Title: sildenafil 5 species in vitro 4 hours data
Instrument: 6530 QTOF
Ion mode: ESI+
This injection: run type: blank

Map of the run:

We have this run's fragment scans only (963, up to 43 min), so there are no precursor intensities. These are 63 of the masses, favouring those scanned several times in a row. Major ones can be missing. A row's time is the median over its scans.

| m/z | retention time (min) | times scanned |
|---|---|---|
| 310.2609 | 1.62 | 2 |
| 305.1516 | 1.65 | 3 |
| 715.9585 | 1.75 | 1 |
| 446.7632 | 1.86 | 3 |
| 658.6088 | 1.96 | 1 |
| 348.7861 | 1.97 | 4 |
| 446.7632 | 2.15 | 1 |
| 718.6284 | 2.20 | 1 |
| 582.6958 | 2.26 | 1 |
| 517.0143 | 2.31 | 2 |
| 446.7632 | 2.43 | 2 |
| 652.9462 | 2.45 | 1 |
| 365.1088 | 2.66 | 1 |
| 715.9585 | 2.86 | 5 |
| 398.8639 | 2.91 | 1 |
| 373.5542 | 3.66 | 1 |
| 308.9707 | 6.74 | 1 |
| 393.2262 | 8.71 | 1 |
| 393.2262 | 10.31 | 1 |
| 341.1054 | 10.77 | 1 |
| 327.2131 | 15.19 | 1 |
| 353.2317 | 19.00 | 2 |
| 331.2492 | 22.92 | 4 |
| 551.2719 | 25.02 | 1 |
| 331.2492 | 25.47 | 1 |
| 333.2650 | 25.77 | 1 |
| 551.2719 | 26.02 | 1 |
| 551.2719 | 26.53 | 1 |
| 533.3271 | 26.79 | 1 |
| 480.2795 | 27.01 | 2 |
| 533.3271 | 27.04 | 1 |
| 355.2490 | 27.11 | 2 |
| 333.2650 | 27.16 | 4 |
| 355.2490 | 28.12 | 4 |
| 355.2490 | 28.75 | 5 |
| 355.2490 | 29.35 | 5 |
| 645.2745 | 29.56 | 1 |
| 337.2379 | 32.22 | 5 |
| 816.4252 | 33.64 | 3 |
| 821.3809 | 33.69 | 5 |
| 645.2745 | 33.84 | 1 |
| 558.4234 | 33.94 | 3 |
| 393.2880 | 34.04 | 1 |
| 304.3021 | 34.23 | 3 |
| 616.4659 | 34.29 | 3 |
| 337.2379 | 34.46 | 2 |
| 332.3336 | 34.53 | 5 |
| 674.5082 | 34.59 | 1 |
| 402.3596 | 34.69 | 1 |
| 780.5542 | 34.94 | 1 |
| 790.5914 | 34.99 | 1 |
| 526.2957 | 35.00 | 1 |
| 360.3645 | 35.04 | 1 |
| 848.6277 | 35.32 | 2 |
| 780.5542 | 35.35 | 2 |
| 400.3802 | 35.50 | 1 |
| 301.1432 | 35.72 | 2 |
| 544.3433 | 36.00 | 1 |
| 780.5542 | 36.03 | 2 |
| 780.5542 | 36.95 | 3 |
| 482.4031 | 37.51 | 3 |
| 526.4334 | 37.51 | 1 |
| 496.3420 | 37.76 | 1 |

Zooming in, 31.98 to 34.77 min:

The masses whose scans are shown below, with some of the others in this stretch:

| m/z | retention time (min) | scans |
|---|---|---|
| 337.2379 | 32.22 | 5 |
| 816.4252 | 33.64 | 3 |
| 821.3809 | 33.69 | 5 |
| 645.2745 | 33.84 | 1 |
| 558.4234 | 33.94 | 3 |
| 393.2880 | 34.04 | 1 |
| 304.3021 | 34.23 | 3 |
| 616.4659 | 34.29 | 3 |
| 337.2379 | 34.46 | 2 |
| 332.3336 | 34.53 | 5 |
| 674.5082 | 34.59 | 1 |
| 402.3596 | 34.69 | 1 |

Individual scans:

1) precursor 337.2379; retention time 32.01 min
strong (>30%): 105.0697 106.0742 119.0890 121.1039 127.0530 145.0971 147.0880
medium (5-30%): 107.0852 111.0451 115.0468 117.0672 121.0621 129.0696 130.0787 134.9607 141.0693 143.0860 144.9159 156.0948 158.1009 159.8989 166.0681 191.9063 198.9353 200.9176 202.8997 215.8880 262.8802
Tentative composition C20H33O4+. Some main peaks are unassigned, so the spectrum may be mixed.

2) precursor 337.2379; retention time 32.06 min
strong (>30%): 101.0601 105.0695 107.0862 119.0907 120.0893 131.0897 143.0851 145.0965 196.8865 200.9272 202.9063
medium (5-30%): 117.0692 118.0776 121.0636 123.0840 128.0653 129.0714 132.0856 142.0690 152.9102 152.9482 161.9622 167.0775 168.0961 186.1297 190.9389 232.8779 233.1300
Tentative composition C20H33O4+. Some main peaks are unassigned, so the spectrum may be mixed.

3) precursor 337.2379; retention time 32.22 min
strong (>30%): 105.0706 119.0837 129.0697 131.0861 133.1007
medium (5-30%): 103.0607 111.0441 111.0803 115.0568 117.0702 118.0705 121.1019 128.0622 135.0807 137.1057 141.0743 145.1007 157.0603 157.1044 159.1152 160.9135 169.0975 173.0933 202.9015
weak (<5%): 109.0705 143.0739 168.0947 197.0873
Composition C20H33O4+; not identified further.
Peak formulas, by exact mass: 105.0706 C8H9+; 111.0441 C6H7O2+; 111.0803 C7H11O+; 117.0702 C9H9+; 121.1019 C9H13+; 129.0697 C10H9+; 131.0861 C10H11+; 135.0807 C9H11O+; 145.1007 C11H13+ (loss of C9H20O4)
Possible structures for C20H34O5 [M+H-H2O]+ (probability): 13,14-dihydro-15-keto Prostaglandin D1, CCCCCC(=O)CCC1C(=O)CC(O)C1CCCCCCC(=O)O, p=0.10; other, p=0.90

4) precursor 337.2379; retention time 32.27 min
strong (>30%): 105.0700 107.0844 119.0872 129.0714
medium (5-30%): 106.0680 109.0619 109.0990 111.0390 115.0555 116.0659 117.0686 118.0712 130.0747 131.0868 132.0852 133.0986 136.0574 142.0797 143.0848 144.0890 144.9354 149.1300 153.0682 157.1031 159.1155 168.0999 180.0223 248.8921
Composition C20H33O4+; not identified further.

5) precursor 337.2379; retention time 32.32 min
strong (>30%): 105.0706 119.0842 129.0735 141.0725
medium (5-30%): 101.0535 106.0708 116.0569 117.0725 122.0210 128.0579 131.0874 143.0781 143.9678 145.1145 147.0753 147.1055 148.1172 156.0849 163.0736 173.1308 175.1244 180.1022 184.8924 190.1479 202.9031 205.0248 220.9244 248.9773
Tentative composition C20H33O4+. Some main peaks are unassigned, so the spectrum may be mixed.

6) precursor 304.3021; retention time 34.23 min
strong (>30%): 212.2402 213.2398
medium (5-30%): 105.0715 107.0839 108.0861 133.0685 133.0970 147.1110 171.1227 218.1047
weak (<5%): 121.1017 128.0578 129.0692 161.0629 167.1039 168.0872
Tentative composition C21H38N+. This scan alone may not settle the call. Some main peaks are unassigned, so the spectrum may be mixed.

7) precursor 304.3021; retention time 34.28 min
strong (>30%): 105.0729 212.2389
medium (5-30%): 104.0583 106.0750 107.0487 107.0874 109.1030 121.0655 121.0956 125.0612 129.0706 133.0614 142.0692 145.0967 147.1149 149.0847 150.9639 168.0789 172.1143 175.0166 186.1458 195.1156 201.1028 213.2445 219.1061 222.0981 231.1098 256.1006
Tentatively Benzododecinium, CCCCCCCCCCCC[N+](C)(C)Cc1ccccc1 or a related isomer (C21H38N, [M]+). Some main peaks are unassigned, so the spectrum may be mixed.

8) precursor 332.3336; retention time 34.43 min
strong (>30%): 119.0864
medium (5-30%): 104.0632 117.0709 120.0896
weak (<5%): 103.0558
Tentatively dodecyl-[(4-ethylphenyl)methyl]-dimethylazanium, CCCCCCCCCCCC[N+](C)(C)Cc1ccc(CC)cc1 or a related isomer (C23H42N, [M]+).
Peak formulas, by exact mass: 117.0709 C9H9+; 119.0864 C9H11+

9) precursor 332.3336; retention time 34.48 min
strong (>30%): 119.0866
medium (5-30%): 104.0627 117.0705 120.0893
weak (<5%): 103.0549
Tentatively dodecyl-[(4-ethylphenyl)methyl]-dimethylazanium, CCCCCCCCCCCC[N+](C)(C)Cc1ccc(CC)cc1 or a related isomer (C23H42N, [M]+).
Peak formulas, by exact mass: 103.0549 C8H7+; 117.0705 C9H9+; 119.0866 C9H11+

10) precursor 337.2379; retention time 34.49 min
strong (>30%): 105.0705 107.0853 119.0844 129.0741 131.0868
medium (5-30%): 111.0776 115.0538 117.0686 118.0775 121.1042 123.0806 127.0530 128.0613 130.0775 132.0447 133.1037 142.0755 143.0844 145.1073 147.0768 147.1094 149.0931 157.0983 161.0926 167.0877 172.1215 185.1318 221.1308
Composition C20H33O4+; not identified further.

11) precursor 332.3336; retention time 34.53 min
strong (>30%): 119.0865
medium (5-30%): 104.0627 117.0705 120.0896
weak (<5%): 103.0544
Tentatively dodecyl-[(4-ethylphenyl)methyl]-dimethylazanium, CCCCCCCCCCCC[N+](C)(C)Cc1ccc(CC)cc1 or a related isomer (C23H42N, [M]+).
Peak formulas, by exact mass: 103.0544 C8H7+; 117.0705 C9H9+; 119.0865 C9H11+

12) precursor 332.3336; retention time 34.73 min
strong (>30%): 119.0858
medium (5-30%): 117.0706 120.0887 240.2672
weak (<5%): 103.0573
Tentatively dodecyl-[(4-ethylphenyl)methyl]-dimethylazanium, CCCCCCCCCCCC[N+](C)(C)Cc1ccc(CC)cc1 or a related isomer (C23H42N, [M]+).
Peak formulas, by exact mass: 117.0706 C9H9+; 119.0858 C9H11+

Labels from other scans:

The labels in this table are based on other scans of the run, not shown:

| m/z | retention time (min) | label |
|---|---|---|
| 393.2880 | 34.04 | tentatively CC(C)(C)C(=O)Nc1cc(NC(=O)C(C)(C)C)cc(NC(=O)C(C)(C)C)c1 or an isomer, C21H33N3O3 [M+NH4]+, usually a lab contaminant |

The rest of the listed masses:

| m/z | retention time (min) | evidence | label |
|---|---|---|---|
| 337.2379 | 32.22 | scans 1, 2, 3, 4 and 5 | tentatively C20H33O4+ (the spectrum may be mixed) |
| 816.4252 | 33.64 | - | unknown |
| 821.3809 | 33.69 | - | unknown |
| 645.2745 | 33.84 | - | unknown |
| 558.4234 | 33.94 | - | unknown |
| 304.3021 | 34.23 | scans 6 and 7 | tentatively Benzododecinium or an isomer, C21H38N [M]+ (the spectrum may be mixed), usually a lab contaminant |
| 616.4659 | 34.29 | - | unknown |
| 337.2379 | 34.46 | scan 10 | probably C20H33O4+ |
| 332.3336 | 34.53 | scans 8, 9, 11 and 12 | tentatively dodecyl-[(4-ethylphenyl)methyl]-dimethylazanium or an isomer, C23H42N [M]+, usually a lab contaminant |
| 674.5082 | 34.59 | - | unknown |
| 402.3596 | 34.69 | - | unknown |